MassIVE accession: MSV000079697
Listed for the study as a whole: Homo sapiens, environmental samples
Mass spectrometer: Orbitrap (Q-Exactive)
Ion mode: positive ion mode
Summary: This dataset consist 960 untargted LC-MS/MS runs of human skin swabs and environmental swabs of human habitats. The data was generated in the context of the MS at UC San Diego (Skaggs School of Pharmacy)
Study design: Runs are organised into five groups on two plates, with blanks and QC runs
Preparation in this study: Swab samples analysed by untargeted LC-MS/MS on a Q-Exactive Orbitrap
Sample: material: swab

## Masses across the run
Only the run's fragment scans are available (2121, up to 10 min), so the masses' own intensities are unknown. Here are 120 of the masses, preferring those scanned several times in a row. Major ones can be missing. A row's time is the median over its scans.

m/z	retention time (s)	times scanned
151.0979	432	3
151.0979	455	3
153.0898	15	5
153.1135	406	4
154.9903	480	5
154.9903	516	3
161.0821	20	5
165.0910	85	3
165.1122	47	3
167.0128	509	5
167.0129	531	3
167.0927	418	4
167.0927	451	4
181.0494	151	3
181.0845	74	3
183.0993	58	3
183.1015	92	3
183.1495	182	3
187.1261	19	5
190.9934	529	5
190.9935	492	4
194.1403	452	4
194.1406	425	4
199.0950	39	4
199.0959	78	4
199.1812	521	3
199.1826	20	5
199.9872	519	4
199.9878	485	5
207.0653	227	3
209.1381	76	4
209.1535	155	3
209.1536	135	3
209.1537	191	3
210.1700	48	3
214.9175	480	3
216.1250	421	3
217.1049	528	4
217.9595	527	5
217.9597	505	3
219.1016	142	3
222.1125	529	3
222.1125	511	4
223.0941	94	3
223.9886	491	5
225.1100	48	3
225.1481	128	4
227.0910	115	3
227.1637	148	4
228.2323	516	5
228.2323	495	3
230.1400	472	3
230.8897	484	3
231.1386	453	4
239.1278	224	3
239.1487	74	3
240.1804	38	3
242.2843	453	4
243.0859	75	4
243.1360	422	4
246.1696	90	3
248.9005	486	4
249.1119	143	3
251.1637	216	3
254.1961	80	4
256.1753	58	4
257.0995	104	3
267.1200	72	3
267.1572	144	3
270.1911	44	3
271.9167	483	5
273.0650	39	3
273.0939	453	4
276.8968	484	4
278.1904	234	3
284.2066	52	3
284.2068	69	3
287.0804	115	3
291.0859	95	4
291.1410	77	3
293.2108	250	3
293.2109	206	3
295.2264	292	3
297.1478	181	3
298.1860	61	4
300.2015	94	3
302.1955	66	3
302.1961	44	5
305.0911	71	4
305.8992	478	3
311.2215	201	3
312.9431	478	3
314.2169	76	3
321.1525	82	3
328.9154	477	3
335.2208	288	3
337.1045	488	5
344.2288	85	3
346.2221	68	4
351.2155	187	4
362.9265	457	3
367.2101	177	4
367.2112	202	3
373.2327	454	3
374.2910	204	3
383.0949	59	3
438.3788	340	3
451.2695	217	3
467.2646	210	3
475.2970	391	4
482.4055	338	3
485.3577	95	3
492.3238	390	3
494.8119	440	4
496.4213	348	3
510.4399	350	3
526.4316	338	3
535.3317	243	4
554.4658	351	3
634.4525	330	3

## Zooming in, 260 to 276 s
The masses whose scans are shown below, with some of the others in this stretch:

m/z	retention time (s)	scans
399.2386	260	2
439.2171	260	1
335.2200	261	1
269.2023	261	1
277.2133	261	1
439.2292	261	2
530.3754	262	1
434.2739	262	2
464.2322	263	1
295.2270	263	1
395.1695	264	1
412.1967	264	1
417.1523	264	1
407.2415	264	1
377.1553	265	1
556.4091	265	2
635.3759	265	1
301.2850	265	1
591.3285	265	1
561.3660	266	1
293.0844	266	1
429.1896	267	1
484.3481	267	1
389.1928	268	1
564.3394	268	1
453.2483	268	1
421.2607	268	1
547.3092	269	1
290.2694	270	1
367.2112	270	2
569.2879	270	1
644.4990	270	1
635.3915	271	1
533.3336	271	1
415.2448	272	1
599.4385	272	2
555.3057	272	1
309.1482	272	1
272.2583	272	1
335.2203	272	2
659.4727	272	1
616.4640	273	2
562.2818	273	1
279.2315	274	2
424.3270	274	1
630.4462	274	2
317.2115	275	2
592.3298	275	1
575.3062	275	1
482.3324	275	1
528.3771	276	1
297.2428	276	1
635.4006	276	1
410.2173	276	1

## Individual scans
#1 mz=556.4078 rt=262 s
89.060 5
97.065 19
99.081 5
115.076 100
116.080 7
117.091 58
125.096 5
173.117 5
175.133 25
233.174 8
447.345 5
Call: C27H58NO10+; most likely C27H54O10 as [M+NH4]+. No structure assigned. Estimated probability 0.94.
Assigned peaks:
233.174: C12H25O4+
175.133: C9H19O3+
173.117: C9H17O3+
125.096: C8H13O+
117.091: C6H13O2+
115.076: C6H11O2+
99.081: C6H11O+
97.065: C6H9O+
89.060: C4H9O2+

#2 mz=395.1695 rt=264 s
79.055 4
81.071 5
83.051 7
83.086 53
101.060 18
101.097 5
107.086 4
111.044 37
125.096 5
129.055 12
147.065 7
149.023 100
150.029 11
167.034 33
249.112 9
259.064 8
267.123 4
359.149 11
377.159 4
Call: C20H27O8+; most likely C20H26O8 as [M+H]+. No structure assigned. Estimated probability 0.97.
Assigned peaks:
377.159: C20H25O7+ (H2O lost)
359.149: C20H23O6+ (2 H2O lost)
267.123: C14H19O5+
249.112: C14H17O4+
167.034: C8H7O4+
149.023: C8H5O3+
147.065: C6H11O4+
129.055: C6H9O3+
125.096: C8H13O+
111.044: C6H7O2+
107.086: C8H11+
101.097: C6H13O+
101.060: C5H9O2+
83.086: C6H11+
81.071: C6H9+
79.055: C6H7+

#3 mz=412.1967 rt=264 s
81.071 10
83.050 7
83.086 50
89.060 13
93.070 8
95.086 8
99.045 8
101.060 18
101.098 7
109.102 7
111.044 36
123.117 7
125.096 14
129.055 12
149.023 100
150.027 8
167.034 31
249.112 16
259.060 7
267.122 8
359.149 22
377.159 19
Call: Appears at about the same time as scan 2, and the two masses fit one molecule, C20H26O8, as [M+H]+ there and [M+NH4]+ here. That would make the ion C20H30NO8+.
Assigned peaks:
377.159: C20H25O7+ (H2O + NH3 lost)
359.149: C20H23O6+ (2 H2O + NH3 lost)
267.122: C14H19O5+
249.112: C14H17O4+
167.034: C8H7O4+
149.023: C8H5O3+
129.055: C6H9O3+
125.096: C8H13O+
123.117: C9H15+
111.044: C6H7O2+
109.102: C8H13+
101.060: C5H9O2+
99.045: C5H7O2+
95.086: C7H11+
93.070: C7H9+
89.060: C4H9O2+
83.086: C6H11+
83.050: C5H7O+

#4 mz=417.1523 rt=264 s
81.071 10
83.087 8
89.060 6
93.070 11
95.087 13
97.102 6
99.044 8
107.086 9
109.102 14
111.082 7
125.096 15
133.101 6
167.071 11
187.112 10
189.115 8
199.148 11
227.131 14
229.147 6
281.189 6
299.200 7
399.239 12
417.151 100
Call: Elutes with scan 2, and together they fit one molecule, C20H26O8, as [M+H]+ there and [M+Na]+ here. So this ion is probably C20H26NaO8+.

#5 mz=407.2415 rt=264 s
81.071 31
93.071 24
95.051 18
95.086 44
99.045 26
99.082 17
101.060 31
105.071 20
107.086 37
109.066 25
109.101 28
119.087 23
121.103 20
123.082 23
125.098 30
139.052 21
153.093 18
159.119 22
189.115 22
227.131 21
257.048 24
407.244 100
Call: Tentative composition C23H35O6+.

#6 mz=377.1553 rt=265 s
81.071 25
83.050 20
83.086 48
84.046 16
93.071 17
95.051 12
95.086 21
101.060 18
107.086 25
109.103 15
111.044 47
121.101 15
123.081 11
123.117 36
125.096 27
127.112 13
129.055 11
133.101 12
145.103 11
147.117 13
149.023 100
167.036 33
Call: Tentative formulas, best first: C15H25N2O9+ 0.74. The first would be C15H24N2O9 as [M+H]+. If C15H25N2O9+: peaks explained: 149.023 C8H5O3+, 147.117 C11H15+, 129.055 C6H9O3+, 127.112 C8H15O+, 125.096 C8H13O+, 123.117 C9H15+, 123.081 C8H11O+, 121.101 C9H13+, 111.044 C6H7O2+, 107.086 C8H11+, 101.060 C5H9O2+, 95.086 C7H11+, 83.086 C6H11+, 83.050 C5H7O+, 81.071 C6H9+.

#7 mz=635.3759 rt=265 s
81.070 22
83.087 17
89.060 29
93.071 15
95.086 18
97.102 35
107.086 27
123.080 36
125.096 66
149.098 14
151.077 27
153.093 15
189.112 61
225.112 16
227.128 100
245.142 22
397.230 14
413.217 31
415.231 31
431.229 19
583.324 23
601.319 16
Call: Fragments with one fitting formula: 125.096 C8H13O+, 123.080 C8H11O+, 107.086 C8H11+, 97.102 C7H13+, 95.086 C7H11+, 89.060 C4H9O2+, 81.070 C6H9+. Possible markers: 89.060 (polyethylene glycol unit).

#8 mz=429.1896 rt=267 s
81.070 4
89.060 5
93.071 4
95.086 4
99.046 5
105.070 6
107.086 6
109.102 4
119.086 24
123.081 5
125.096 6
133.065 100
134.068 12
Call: Ion formula C24H29O7+; adduct and structure open. Estimated probability 0.93.
Assigned peaks:
133.065: C9H9O+
125.096: C8H13O+
123.081: C8H11O+
119.086: C9H11+
109.102: C8H13+
107.086: C8H11+
105.070: C8H9+
95.086: C7H11+
81.070: C6H9+

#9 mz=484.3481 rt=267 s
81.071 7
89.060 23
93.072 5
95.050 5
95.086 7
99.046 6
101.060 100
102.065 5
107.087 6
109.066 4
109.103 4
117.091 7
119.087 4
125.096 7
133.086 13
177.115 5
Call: C23H50NO9+; most likely C23H46O9 as [M+NH4]+. No structure assigned. A better scan would help confirm this. Estimated probability 0.80.
Assigned peaks:
125.096: C8H13O+
117.091: C6H13O2+
101.060: C5H9O2+
95.086: C7H11+
95.050: C6H7O+
89.060: C4H9O2+

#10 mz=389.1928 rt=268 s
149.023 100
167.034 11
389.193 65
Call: Ion formula C20H30NaO6+; adduct and structure open. Another ion of the same compound would help confirm this. Estimated probability 0.95.
Assigned peaks:
389.193: C20H30NaO6+ precursor
167.034: C8H7O4+
149.023: C8H5O3+

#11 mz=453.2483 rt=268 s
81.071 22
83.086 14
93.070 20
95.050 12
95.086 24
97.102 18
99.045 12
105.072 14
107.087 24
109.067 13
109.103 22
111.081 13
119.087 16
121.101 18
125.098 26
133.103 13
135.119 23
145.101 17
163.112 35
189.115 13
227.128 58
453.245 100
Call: The ion at 227.128 would be the monomer if this is a proton-bound dimer. Fragments with one fitting formula: 145.101 C11H13+, 121.101 C9H13+, 111.081 C7H11O+, 99.045 C5H7O2+, 97.102 C7H13+, 95.086 C7H11+, 95.050 C6H7O+, 93.070 C7H9+, 83.086 C6H11+.

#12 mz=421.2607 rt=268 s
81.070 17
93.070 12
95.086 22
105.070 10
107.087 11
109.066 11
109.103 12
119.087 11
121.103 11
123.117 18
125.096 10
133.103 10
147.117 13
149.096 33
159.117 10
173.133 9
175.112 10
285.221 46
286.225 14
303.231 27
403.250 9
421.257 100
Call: C24H37O6+; most likely C24H36O6 as [M+H]+. No structure assigned.

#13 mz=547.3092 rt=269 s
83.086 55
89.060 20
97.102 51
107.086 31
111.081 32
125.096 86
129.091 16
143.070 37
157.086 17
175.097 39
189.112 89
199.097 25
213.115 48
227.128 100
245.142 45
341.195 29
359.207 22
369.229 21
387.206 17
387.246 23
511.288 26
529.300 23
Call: Tentative composition C27H47O11+.
Assigned peaks:
529.300: C27H45O10+ (H2O lost)
369.229: C20H33O6+
359.207: C18H31O7+
341.195: C18H29O6+
227.128: C12H19O4+
199.097: C10H15O4+
189.112: C9H17O4+
175.097: C8H15O4+
157.086: C8H13O3+
143.070: C7H11O3+
129.091: C7H13O2+
125.096: C8H13O+
111.081: C7H11O+
107.086: C8H11+
97.102: C7H13+
89.060: C4H9O2+
83.086: C6H11+

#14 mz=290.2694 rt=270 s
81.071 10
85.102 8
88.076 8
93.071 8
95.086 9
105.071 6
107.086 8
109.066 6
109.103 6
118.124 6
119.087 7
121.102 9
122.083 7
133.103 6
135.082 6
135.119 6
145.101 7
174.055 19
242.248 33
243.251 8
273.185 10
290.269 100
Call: Tentative composition C16H36NO3+. A better scan would help confirm this.

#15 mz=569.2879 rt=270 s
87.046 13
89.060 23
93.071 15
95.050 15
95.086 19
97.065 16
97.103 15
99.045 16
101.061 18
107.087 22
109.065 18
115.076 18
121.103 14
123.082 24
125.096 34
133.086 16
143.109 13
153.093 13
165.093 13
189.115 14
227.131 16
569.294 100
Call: Fragments with one fitting formula: 125.096 C8H13O+, 115.076 C6H11O2+, 109.065 C7H9O+, 99.045 C5H7O2+, 97.065 C6H9O+, 95.086 C7H11+, 95.050 C6H7O+, 93.071 C7H9+, 89.060 C4H9O2+. Possible markers: 89.060 (polyethylene glycol unit).

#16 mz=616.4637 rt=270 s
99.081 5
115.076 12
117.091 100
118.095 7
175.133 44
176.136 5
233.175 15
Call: PPG (10), CC(O)COC(C)COC(C)COC(C)COC(C)COC(C)COC(C)COC(C)COC(C)COC(C)CO or a close isomer (C30H62O11, [M+NH4]+). Estimated probability 0.94. Class: Organooxygen compounds.
Chance of each structure for C30H62O11 [M+NH4]+:
PPG (10), CC(O)COC(C)COC(C)COC(C)COC(C)COC(C)COC(C)COC(C)COC(C)COC(C)CO (48%)
CC(O)COC(C)COC(C)COC(C)COC(C)COCC(C)OCC(C)OCC(C)OCC(C)OCC(C)O (10%)
none of these (42%)
Assigned peaks:
233.175: C12H25O4+
175.133: C9H19O3+
117.091: C6H13O2+
115.076: C6H11O2+
99.081: C6H11O+

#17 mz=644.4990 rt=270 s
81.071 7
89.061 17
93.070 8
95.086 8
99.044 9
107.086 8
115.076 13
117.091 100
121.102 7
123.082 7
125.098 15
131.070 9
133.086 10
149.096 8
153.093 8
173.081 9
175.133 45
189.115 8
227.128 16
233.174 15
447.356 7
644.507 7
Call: Fragments with one fitting formula: 149.096 C10H13O+, 131.070 C6H11O3+, 117.091 C6H13O2+, 115.076 C6H11O2+, 107.086 C8H11+, 99.044 C5H7O2+, 95.086 C7H11+, 93.070 C7H9+.

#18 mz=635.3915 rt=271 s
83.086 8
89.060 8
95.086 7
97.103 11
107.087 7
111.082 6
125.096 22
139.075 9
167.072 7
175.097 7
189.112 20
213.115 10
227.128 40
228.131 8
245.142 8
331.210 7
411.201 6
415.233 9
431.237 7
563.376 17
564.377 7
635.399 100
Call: Fragments with one fitting formula: 125.096 C8H13O+, 95.086 C7H11+, 89.060 C4H9O2+, 83.086 C6H11+. Possible markers: 89.060 (polyethylene glycol unit).

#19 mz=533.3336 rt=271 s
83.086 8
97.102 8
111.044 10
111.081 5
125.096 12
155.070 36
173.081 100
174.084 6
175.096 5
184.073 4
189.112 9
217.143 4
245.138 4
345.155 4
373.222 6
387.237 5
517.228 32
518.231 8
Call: Tentative composition C27H49O10+.
Assigned peaks:
387.237: C20H35O7+
373.222: C19H33O7+
345.155: C16H25O8+
245.138: C12H21O5+
189.112: C9H17O4+
175.096: C8H15O4+
173.081: C8H13O4+
155.070: C8H11O3+
125.096: C8H13O+
111.081: C7H11O+
111.044: C6H7O2+
97.102: C7H13+
83.086: C6H11+

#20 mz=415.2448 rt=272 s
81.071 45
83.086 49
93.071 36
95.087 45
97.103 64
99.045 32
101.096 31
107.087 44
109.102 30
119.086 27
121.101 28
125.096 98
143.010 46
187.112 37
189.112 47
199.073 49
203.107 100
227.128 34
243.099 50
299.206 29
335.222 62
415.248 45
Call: [M+H]+ of C18H39O8P; a weak lead is bis(2-butoxyethyl) 2-(3-hydroxybutoxy)ethyl phosphate, CCCCOCCOP(=O)(OCCOCCCC)OCCOCCC(C)O or something close to it. A better scan would help confirm this. Estimated probability 0.70.
Chance of each structure for C18H39O8P [M+H]+:
bis(2-butoxyethyl) 2-(3-hydroxybutoxy)ethyl phosphate, CCCCOCCOP(=O)(OCCOCCCC)OCCOCCC(C)O (13%)
bis(2-butoxyethyl) 2-(4-hydroxybutoxy)ethyl phosphate, CCCCOCCOP(=O)(OCCOCCCC)OCCOCCCCO (8%)
none of these (79%)
Assigned peaks:
415.248: C18H40O8P+ precursor
243.099: C8H20O6P+
227.128: C12H19O4+
203.107: C13H15O2+
199.073: C6H16O5P+
189.112: C9H17O4+
187.112: C13H15O+
143.010: C2H8O5P+
125.096: C8H13O+
121.101: C9H13+
119.086: C9H11+
109.102: C8H13+
101.096: C6H13O+
99.045: C5H7O2+
83.086: C6H11+
81.071: C6H9+

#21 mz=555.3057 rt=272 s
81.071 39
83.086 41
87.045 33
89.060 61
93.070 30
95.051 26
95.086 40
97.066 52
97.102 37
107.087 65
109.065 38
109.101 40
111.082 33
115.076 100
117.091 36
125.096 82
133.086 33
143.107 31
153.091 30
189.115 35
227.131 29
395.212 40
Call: Fragments with one fitting formula: 125.096 C8H13O+, 117.091 C6H13O2+, 115.076 C6H11O2+, 109.101 C8H13+, 109.065 C7H9O+, 97.102 C7H13+, 95.086 C7H11+, 93.070 C7H9+, 89.060 C4H9O2+, 87.045 C4H7O2+, 83.086 C6H11+, 81.071 C6H9+. Possible markers: 89.060 (polyethylene glycol unit).

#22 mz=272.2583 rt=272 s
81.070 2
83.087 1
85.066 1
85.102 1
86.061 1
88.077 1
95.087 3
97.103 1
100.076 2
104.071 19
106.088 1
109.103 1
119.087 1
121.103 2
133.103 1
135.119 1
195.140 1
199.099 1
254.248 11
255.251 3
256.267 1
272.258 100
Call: Tentative composition C16H34NO2+. A better scan would help confirm this. Estimated probability 0.78.
Assigned peaks:
272.258: C16H34NO2+ precursor
254.248: C16H32NO+ (H2O lost)
104.071: C4H10NO2+
100.076: C5H10NO+
81.070: C6H9+

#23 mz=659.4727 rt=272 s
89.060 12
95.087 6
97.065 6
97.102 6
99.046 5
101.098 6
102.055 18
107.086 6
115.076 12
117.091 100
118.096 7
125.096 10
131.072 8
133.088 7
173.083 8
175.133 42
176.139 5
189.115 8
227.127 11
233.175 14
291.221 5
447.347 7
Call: Fragments with one fitting formula: 125.096 C8H13O+, 117.091 C6H13O2+, 115.076 C6H11O2+, 107.086 C8H11+, 102.055 C4H8NO2+, 97.102 C7H13+, 97.065 C6H9O+, 89.060 C4H9O2+.

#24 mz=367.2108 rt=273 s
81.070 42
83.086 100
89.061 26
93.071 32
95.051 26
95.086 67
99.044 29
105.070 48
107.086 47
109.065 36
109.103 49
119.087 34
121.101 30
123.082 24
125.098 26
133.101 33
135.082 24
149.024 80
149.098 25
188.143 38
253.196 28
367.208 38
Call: Ion formula C20H31O6+; adduct and structure open. A better scan would help confirm this.

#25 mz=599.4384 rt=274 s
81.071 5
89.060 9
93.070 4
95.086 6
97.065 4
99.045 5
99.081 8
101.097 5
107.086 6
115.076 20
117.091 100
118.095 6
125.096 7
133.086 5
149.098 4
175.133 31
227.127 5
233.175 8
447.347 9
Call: Elutes with scan 16, and the two masses fit one molecule, C30H62O11, as [M+NH4]+ there and [M+H]+ here. [M+H]+ of C30H62O11; a weak lead is PPG (10), CC(O)COC(C)COC(C)COC(C)COC(C)COC(C)COC(C)COC(C)COC(C)COC(C)CO or something close to it. Estimated probability 0.57.
Chance of each structure for C30H62O11 [M+H]+:
PPG (10), CC(O)COC(C)COC(C)COC(C)COC(C)COC(C)COC(C)COC(C)COC(C)COC(C)CO (29%)
none of these (71%)
Assigned peaks:
233.175: C12H25O4+
227.127: C12H19O4+
175.133: C9H19O3+
125.096: C8H13O+
117.091: C6H13O2+
115.076: C6H11O2+
107.086: C8H11+
101.097: C6H13O+
99.081: C6H11O+
99.045: C5H7O2+
97.065: C6H9O+
95.086: C7H11+
93.070: C7H9+
89.060: C4H9O2+

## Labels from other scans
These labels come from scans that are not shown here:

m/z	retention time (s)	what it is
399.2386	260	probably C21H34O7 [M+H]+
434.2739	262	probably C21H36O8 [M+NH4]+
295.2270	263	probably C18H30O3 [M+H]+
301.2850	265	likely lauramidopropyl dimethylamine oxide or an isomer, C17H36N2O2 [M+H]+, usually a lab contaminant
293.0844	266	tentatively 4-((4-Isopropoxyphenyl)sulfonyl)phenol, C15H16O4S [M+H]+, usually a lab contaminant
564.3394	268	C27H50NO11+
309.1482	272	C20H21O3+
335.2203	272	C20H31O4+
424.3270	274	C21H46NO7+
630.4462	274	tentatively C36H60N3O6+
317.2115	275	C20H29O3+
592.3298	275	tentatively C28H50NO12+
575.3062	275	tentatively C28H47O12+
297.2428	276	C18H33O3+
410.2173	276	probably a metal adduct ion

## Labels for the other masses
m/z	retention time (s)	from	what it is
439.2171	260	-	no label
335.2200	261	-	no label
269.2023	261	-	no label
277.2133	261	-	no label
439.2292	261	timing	probably [M+Na]+ of the molecule that gives 434.2739 (C21H36O8)
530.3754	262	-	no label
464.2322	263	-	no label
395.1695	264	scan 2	probably C20H26O8 [M+H]+
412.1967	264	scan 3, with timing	probably [M+NH4]+ of the molecule that gives 395.1695 (C20H26O8)
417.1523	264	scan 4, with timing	probably [M+Na]+ of the molecule that gives 395.1695 (C20H26O8)
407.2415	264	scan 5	tentatively C23H35O6+
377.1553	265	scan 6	no label
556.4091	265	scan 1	probably C27H54O10 [M+NH4]+
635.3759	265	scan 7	no label
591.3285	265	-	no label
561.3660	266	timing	probably [M+Na]+ of the molecule that gives 556.4091 (C27H54O10)
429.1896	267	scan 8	C24H29O7+
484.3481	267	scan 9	probably C23H46O9 [M+NH4]+
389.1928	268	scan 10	probably C20H30NaO6+
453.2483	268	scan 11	no label
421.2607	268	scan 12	probably C24H36O6 [M+H]+
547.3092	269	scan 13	tentatively C27H47O11+
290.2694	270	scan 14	tentatively C16H36NO3+
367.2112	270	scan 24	probably C20H31O6+
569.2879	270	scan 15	no label
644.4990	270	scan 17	no label
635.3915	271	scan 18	no label
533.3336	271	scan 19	tentatively C27H49O10+
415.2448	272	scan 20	tentatively bis(2-butoxyethyl) 2-(3-hydroxybutoxy)ethyl phosphate or an isomer, C18H39O8P [M+H]+, usually a lab contaminant
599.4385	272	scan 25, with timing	probably [M+H]+ of the molecule that gives 616.4640 (PPG (10) or an isomer), usually a lab contaminant
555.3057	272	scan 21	no label
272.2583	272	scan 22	tentatively C16H34NO2+
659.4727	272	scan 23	no label
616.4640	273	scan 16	PPG (10) or an isomer, C30H62O11 [M+NH4]+, usually a lab contaminant
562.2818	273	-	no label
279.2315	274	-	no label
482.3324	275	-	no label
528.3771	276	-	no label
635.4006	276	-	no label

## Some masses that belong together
- At 262 s, 2 masses probably come from one molecule, C21H36O8: 434.2739 [M+NH4]+ and 439.2292 [M+Na]+.
- At 264 s, 3 masses probably come from one molecule, C20H26O8: 395.1695 [M+H]+, 417.1523 [M+Na]+ and 412.1967 [M+NH4]+.
- At 265 s, 2 masses probably come from one molecule, C27H54O10: 556.4091 [M+NH4]+ and 561.3660 [M+Na]+.
- At 273 s, 2 masses probably come from one molecule, PPG (10) or an isomer (C30H62O11), usually a lab contaminant: 616.4640 [M+NH4]+ and 599.4385 [M+H]+.